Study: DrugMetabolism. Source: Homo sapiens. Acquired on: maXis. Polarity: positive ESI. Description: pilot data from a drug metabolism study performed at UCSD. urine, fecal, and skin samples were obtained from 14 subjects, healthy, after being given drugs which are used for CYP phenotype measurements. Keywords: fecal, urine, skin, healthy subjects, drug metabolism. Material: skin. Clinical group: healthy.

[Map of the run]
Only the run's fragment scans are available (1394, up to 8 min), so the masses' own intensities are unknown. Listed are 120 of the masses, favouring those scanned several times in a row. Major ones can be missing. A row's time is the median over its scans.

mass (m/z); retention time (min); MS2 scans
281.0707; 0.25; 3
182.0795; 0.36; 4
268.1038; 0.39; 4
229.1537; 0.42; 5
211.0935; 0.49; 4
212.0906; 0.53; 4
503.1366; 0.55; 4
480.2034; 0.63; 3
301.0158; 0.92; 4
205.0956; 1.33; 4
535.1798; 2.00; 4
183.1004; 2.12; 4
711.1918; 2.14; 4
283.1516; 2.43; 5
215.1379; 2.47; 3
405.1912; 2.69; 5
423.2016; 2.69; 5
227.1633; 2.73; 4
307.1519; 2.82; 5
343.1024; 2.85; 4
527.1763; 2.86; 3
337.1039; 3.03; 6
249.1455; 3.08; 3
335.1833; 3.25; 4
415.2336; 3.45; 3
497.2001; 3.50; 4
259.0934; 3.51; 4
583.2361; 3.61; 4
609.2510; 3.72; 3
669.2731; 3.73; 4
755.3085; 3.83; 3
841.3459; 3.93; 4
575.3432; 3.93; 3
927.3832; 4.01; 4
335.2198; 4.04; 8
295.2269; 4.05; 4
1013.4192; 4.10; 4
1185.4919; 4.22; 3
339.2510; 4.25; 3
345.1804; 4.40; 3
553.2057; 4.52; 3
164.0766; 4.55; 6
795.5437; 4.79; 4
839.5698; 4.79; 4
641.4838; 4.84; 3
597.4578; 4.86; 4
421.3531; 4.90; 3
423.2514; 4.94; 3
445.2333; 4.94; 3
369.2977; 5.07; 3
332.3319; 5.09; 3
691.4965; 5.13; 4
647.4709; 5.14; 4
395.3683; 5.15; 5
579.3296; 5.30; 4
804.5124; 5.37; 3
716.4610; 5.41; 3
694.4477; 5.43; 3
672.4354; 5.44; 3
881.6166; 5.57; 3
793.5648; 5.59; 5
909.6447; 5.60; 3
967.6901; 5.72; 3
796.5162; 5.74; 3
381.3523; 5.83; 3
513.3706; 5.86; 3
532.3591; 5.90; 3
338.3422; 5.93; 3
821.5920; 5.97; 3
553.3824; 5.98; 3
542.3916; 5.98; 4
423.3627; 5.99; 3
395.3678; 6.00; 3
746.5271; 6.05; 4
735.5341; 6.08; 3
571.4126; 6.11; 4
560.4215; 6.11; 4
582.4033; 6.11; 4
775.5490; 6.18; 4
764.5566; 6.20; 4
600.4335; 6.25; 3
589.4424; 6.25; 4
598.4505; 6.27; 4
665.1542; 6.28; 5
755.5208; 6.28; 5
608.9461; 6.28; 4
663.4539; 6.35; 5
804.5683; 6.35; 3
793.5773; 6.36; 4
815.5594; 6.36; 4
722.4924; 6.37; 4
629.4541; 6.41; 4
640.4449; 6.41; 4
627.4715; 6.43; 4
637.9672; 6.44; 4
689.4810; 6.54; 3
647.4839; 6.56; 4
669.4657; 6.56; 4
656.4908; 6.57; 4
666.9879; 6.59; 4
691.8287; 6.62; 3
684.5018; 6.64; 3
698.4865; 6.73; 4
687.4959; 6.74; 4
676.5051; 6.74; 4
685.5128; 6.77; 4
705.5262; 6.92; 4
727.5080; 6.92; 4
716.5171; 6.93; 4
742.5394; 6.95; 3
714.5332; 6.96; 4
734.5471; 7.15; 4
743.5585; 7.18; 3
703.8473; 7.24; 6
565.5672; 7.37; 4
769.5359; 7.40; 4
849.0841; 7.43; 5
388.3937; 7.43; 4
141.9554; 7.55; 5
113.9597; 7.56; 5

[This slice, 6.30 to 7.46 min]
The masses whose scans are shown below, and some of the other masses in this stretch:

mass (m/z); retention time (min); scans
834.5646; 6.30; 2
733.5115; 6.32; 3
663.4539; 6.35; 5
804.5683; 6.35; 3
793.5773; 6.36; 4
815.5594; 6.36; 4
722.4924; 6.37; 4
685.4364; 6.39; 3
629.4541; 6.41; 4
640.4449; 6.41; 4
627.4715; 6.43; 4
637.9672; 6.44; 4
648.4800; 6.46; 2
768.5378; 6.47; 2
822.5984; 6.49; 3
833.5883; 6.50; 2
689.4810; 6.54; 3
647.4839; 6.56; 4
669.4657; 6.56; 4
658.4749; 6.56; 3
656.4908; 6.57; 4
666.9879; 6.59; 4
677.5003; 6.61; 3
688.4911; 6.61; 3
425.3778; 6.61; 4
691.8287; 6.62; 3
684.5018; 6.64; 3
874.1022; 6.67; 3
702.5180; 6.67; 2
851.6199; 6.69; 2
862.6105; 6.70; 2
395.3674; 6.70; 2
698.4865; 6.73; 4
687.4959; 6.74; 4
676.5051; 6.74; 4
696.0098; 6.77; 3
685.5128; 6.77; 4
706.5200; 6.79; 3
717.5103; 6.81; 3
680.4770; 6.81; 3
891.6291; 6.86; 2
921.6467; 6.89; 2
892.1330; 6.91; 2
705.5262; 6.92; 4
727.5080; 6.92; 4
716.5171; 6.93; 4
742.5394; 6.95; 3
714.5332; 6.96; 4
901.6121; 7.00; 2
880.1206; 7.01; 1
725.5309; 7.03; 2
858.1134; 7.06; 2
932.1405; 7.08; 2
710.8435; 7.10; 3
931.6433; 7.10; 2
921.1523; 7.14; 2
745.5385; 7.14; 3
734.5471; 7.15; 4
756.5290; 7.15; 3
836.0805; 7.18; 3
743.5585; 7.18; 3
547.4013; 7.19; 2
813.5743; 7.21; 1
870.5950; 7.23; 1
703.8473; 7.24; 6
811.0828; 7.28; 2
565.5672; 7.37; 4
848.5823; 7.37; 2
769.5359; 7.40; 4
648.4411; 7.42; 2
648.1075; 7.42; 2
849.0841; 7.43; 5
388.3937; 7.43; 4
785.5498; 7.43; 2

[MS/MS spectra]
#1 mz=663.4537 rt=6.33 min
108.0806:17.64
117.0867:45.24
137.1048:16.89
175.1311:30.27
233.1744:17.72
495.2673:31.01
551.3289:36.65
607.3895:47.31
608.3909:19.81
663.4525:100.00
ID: [M+H]+ of C42H63O4P; best candidate, uncertain: Tris(2,4-di-tert-butylphenyl)phosphate, CC(C)(C)c1ccc(OP(=O)(Oc2ccc(C(C)(C)C)cc2C(C)(C)C)Oc2ccc(C(C)(C)C)cc2C(C)(C)C)c(C(C)(C)C)c1. Estimated probability 0.52.
Possible structures for C42H63O4P [M+H]+ (probability): Tris(2,4-di-tert-butylphenyl)phosphate, CC(C)(C)c1ccc(OP(=O)(Oc2ccc(C(C)(C)C)cc2C(C)(C)C)Oc2ccc(C(C)(C)C)cc2C(C)(C)C)c(C(C)(C)C)c1 (0.52) | tris(2,6-ditert-butylphenyl) phosphate, CC(C)(C)c1cccc(C(C)(C)C)c1OP(=O)(Oc1c(C(C)(C)C)cccc1C(C)(C)C)Oc1c(C(C)(C)C)cccc1C(C)(C)C (0.06) | none of these (0.42)
Fragment ions: 495.2673 C30H40O4P+ | 551.3289 C34H48O4P+ | 607.3895 C38H56O4P+ loss of C4H8 | 663.4525 C42H64O4P+ (precursor)

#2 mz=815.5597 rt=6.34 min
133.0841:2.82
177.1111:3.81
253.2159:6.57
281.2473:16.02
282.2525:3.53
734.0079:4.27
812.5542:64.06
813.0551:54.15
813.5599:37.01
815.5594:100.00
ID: Tentative composition C46H81NaO8P+. Another ion of the same compound would help confirm this.

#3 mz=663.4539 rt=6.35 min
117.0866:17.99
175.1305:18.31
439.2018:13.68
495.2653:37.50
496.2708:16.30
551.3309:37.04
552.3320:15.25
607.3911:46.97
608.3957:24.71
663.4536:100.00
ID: Formula C42H63O4P, ion [M+H]+. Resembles Tris(2,4-di-tert-butylphenyl)phosphate (CC(C)(C)c1ccc(OP(=O)(Oc2ccc(C(C)(C)C)cc2C(C)(C)C)Oc2ccc(C(C)(C)C)cc2C(C)(C)C)c(C(C)(C)C)c1) but not peak for peak; possibly an isomer.
Fragment ions: 439.2018 C26H32O4P+ | 495.2653 C30H40O4P+ | 551.3309 C34H48O4P+ | 607.3911 C38H56O4P+ loss of C4H8 | 663.4536 C42H64O4P+ (precursor)

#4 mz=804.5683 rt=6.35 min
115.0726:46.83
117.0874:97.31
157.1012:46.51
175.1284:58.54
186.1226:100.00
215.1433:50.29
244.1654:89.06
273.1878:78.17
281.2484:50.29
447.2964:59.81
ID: Tentative composition C45H79N3O7P+. Another ion of the same compound would help confirm this. Estimated probability 0.53.
Fragment ions: 157.1012 C12H13+ | 186.1226 C8H16N3O2+ | 215.1433 C15H19O+ | 244.1654 C11H22N3O3+ | 281.2484 C18H33O2+

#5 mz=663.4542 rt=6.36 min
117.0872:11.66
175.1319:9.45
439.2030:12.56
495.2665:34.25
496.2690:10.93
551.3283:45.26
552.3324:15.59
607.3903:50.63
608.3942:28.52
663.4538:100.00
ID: Tentative: Tris(2,4-di-tert-butylphenyl)phosphate (C42H63O4P, [M+H]+), CC(C)(C)c1ccc(OP(=O)(Oc2ccc(C(C)(C)C)cc2C(C)(C)C)Oc2ccc(C(C)(C)C)cc2C(C)(C)C)c(C(C)(C)C)c1, or a close isomer. Compound class: Organic acids and derivatives > Organic phosphoric acids and derivatives.
Fragment ions: 439.2030 C26H32O4P+ | 495.2665 C30H40O4P+ | 551.3283 C34H48O4P+ | 607.3903 C38H56O4P+ loss of C4H8 | 663.4538 C42H64O4P+ (precursor)

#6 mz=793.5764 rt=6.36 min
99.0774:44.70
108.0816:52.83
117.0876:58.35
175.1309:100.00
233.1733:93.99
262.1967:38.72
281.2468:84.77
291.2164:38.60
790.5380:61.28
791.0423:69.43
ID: Tentative composition C46H82O8P+. Another ion of the same compound would help confirm this.

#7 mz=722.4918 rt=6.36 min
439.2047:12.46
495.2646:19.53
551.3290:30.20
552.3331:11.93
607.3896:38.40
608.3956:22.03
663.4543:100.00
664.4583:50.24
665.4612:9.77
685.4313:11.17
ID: Candidate ion formulas, none certain: C37H73NO10P+, score 0.12. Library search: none.

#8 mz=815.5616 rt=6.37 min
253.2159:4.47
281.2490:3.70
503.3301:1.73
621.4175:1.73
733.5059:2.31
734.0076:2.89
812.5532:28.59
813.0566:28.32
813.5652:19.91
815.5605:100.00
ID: Tentative composition C46H81NaO8P+. Another ion of the same compound would help confirm this.

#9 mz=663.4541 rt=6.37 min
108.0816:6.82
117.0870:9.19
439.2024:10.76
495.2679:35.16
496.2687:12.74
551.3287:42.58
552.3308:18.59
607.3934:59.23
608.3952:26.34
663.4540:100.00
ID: Neutral formula C42H63O4P ([M+H]+); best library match Tris(2,4-di-tert-butylphenyl)phosphate, SMILES CC(C)(C)c1ccc(OP(=O)(Oc2ccc(C(C)(C)C)cc2C(C)(C)C)Oc2ccc(C(C)(C)C)cc2C(C)(C)C)c(C(C)(C)C)c1. No standard was run, so an isomer is possible. Belongs to Organic acids and derivatives > Organic phosphoric acids and derivatives.
Fragment ions: 439.2024 C26H32O4P+ | 495.2679 C30H40O4P+ | 551.3287 C34H48O4P+ | 607.3934 C38H56O4P+ loss of C4H8 | 663.4540 C42H64O4P+ (precursor)

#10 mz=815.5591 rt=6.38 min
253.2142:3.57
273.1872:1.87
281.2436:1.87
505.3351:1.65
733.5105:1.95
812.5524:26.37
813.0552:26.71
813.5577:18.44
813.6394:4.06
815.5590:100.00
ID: Tentative composition C46H81NaO8P+. Another ion of the same compound would help confirm this.

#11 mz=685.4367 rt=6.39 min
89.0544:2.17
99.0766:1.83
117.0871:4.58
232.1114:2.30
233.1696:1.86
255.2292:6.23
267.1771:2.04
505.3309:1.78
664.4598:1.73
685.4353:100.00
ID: Comes out with scan 9, and together they fit one molecule, C42H63O4P, as [M+H]+ there and [M+Na]+ here. So this ion is probably C42H63NaO4P+.

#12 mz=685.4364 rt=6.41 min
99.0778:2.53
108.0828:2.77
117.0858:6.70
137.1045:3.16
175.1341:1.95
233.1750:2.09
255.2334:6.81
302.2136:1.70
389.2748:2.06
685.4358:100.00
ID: Appears at about the same time as scan 9, and the two masses fit one molecule, C42H63O4P, as [M+H]+ there and [M+Na]+ here. So this ion is probably C42H63NaO4P+.

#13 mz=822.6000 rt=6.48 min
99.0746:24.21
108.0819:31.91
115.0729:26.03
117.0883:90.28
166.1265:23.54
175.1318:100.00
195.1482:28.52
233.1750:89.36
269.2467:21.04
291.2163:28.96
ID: By mass alone: 108.0819 C7H10N+. No formula scored well. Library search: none.

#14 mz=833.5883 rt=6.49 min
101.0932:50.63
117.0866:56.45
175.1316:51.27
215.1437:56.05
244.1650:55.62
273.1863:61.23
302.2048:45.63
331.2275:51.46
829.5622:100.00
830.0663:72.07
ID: Tentative composition C48H83NO8P+. The selected precursor is its M+1 isotope peak. Estimated probability 0.56.

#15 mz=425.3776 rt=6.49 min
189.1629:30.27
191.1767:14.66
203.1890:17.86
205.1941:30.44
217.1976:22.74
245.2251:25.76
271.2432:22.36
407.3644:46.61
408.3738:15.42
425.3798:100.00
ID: Composition C30H49O+; not identified further. Estimated probability 0.96.
Fragment ions: 189.1629 C14H21+ | 191.1767 C14H23+ | 205.1941 C15H25+ | 245.2251 C18H29+ | 271.2432 C20H31+ | 407.3644 C30H47+ loss of H2O | 425.3798 C30H49O+ (precursor)

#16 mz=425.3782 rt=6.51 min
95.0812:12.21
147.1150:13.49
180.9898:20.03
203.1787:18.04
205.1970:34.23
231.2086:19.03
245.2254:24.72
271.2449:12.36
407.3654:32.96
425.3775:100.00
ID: Composition C30H49O+; not identified further.

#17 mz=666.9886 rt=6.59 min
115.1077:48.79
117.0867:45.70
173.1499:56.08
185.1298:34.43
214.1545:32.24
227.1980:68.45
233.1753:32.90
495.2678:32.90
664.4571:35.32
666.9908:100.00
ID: No formula scored well. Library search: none.

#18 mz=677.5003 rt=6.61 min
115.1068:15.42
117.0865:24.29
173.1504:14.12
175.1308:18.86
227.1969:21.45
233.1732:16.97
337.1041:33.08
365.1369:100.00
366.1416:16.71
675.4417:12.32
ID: Tentative composition C37H70N2NaO7+. This scan alone may not settle the call.

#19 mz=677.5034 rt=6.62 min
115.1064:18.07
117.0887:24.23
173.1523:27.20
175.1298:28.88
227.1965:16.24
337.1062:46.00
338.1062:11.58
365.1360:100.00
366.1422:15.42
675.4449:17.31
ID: Tentative composition C37H70N2NaO7+. This scan alone may not settle the call.

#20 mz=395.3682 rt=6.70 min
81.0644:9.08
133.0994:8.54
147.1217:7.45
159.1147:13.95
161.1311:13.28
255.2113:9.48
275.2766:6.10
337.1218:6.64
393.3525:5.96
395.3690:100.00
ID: Tentative composition C29H47+. This scan alone may not settle the call.

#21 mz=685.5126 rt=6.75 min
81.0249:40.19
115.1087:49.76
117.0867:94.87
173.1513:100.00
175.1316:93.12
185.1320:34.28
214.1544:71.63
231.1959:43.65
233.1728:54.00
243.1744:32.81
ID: No formula scored well. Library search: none.

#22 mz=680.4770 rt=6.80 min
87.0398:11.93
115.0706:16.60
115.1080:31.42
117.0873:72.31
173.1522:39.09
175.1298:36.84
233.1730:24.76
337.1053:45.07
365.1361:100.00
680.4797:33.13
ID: Tentative composition C42H67NO4P+. Another ion of the same compound would help confirm this. Much of the strong signal is not assigned to this ion.

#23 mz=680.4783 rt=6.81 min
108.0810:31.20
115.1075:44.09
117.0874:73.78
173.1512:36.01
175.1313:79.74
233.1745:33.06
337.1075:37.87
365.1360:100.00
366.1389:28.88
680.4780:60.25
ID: Tentative composition C42H67NO4P+. Another ion of the same compound would help confirm this.

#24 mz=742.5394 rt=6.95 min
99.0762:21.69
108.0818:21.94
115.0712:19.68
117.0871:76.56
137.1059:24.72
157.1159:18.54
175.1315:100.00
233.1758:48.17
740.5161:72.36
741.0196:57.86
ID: By mass alone: 108.0818 C7H10N+. No formula scored well. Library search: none.

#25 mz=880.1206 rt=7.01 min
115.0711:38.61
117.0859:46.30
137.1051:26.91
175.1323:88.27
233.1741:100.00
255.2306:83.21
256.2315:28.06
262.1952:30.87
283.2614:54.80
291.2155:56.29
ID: No formula scored well. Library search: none.

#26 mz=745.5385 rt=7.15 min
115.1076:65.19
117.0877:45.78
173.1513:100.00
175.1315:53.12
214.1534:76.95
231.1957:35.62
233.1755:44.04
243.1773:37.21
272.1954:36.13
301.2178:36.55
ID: No formula scored well. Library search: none.

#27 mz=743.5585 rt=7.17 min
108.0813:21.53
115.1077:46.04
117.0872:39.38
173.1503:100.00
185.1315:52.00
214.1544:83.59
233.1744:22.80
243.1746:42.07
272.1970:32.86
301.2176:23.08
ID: By mass alone: 108.0813 C7H10N+. No formula scored well. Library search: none.

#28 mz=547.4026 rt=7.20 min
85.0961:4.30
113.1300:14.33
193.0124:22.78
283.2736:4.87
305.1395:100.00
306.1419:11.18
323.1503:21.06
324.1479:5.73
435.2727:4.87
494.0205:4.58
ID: C33H55O6+; most likely C33H54O6 as [M+H]+. No structure assigned. Estimated probability 0.91. Class: Benzene and substituted derivatives.
Fragment ions: 193.0124 C9H5O5+ | 305.1395 C17H21O5+ | 323.1503 C17H23O6+ | 435.2727 C25H39O6+

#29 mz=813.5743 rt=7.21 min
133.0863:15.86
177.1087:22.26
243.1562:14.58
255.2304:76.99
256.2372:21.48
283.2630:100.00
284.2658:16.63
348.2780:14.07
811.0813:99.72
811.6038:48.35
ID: Tentative composition C47H83NaO7P+. Another ion of the same compound would help confirm this. Estimated probability 0.64.
Fragment ions: 255.2304 C16H31O2+ | 283.2630 C18H35O2+

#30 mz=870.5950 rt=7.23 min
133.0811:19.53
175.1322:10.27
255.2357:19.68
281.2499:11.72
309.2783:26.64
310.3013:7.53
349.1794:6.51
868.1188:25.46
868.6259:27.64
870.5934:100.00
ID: No formula scored well. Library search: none.

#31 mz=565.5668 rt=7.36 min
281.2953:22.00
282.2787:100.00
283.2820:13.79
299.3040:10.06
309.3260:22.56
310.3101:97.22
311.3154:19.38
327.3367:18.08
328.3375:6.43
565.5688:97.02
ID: [M+H]+ of C36H72N2O2; probably N-[2-(hexadecanoylamino)ethyl]octadecanamide, CCCCCCCCCCCCCCCCCC(=O)NCCNC(=O)CCCCCCCCCCCCCCC or a near isomer. Estimated probability 0.72.
Fragment ions: 281.2953 C18H37N2+ | 282.2787 C18H36NO+ | 299.3040 C18H39N2O+ | 309.3260 C20H41N2+ | 310.3101 C20H40NO+ | 327.3367 C20H43N2O+ | 565.5688 C36H73N2O2+ (precursor)

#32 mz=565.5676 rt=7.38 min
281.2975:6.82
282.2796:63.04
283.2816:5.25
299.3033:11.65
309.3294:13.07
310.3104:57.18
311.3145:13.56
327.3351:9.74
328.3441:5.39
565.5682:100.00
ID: [M+H]+ of C36H72N2O2; a weak lead is N-[2-(hexadecanoylamino)ethyl]octadecanamide, CCCCCCCCCCCCCCCCCC(=O)NCCNC(=O)CCCCCCCCCCCCCCC or something close to it. Estimated probability 0.61.
Fragment ions: 282.2796 C18H36NO+ | 299.3033 C18H39N2O+ | 310.3104 C20H40NO+ | 327.3351 C20H43N2O+ | 565.5682 C36H73N2O2+ (precursor)

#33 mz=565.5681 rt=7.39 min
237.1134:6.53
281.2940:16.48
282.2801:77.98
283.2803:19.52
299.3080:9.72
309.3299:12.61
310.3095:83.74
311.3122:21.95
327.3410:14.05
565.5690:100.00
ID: [M+H]+ of C36H72N2O2; probably N-[2-(hexadecanoylamino)ethyl]octadecanamide, CCCCCCCCCCCCCCCCCC(=O)NCCNC(=O)CCCCCCCCCCCCCCC or a near isomer. Estimated probability 0.74. Class: Fatty Acyls. This scan alone may not settle the call.
Fragment ions: 281.2940 C18H37N2+ | 282.2801 C18H36NO+ | 310.3095 C20H40NO+ | 565.5690 C36H73N2O2+ (precursor)

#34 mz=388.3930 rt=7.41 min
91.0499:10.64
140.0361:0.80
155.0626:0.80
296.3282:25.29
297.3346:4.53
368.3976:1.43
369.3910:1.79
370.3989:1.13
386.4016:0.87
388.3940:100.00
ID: [M]+ of C27H50N; probably N-Benzyldimethylstearyl ammonium, CCCCCCCCCCCCCCCCCC[N+](C)(C)Cc1ccccc1 or a near isomer. This scan alone may not settle the call. Estimated probability 0.82.
Possible structures for C27H50N [M]+ (probability): N-Benzyldimethylstearyl ammonium, CCCCCCCCCCCCCCCCCC[N+](C)(C)Cc1ccccc1 (0.31) | benzyl-methyl-octyl-undecylazanium, CCCCCCCCCCC[N+](C)(CCCCCCCC)Cc1ccccc1 (0.06) | benzyl-dimethyl-octadecan-3-ylazanium, CCCCCCCCCCCCCCCC(CC)[N+](C)(C)Cc1ccccc1 (0.03) | benzyl-dimethyl-octadecan-2-ylazanium, CCCCCCCCCCCCCCCCC(C)[N+](C)(C)Cc1ccccc1 (0.03) | none of these (0.57)
Fragment ions: 296.3282 C20H42N+ loss of C7H8 | 388.3940 C27H50N+ (precursor)

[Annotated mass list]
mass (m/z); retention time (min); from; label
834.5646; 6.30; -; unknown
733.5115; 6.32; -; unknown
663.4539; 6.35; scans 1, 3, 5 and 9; putatively Tris(2,4-di-tert-butylphenyl)phosphate, C42H63O4P [M+H]+, usually a lab contaminant
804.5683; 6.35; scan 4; tentatively C45H79N3O7P+
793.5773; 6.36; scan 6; tentatively C46H82O8P+
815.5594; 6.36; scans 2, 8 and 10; tentatively C46H81NaO8P+
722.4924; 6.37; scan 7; unknown
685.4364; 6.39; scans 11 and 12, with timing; probably [M+Na]+ of the molecule that gives 663.4539 (putatively Tris(2,4-di-tert-butylphenyl)phosphate), usually a lab contaminant
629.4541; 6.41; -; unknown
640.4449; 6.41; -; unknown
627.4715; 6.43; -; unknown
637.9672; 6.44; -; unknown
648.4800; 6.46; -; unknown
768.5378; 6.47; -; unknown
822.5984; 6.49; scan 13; unknown
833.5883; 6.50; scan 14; perhaps an isotope peak of C48H83NO8P+
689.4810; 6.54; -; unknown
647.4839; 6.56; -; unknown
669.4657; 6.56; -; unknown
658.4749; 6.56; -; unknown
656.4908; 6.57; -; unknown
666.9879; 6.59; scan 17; unknown
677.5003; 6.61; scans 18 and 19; tentatively C37H70N2NaO7+
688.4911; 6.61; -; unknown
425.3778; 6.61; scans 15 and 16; C30H49O+
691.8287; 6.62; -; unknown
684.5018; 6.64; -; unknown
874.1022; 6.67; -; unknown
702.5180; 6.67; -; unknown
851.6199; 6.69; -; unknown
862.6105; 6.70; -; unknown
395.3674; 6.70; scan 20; tentatively C29H47+
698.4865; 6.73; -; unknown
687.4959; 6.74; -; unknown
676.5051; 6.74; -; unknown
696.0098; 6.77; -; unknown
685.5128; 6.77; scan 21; unknown
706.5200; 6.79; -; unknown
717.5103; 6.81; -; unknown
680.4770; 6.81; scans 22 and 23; tentatively C42H67NO4P+ (the spectrum may be mixed)
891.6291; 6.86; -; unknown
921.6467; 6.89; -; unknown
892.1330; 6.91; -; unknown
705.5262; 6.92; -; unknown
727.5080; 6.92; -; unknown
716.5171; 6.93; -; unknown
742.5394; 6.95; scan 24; unknown
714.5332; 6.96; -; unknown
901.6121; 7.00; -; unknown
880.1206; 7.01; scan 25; unknown
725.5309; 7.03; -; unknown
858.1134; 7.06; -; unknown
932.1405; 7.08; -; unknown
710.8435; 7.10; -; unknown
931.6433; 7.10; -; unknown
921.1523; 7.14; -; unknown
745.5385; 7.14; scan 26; unknown
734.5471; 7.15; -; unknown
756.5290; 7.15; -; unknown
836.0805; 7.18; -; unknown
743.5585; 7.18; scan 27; unknown
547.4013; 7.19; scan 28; probably C33H54O6 [M+H]+
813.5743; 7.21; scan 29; tentatively C47H83NaO7P+
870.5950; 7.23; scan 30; unknown
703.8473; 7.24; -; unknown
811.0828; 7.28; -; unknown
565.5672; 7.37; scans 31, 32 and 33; likely N-[2-(hexadecanoylamino)ethyl]octadecanamide or an isomer, C36H72N2O2 [M+H]+, usually a lab contaminant
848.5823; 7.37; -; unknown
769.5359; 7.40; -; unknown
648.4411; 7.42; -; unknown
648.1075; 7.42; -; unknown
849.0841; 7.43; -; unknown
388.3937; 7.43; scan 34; likely N-Benzyldimethylstearyl ammonium or an isomer, C27H50N [M]+, usually a lab contaminant
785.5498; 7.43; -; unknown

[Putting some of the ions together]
- At 6.35 min, 2 masses probably come from one molecule, putatively Tris(2,4-di-tert-butylphenyl)phosphate (C42H63O4P), usually a lab contaminant: 663.4539 [M+H]+ and 685.4364 [M+Na]+.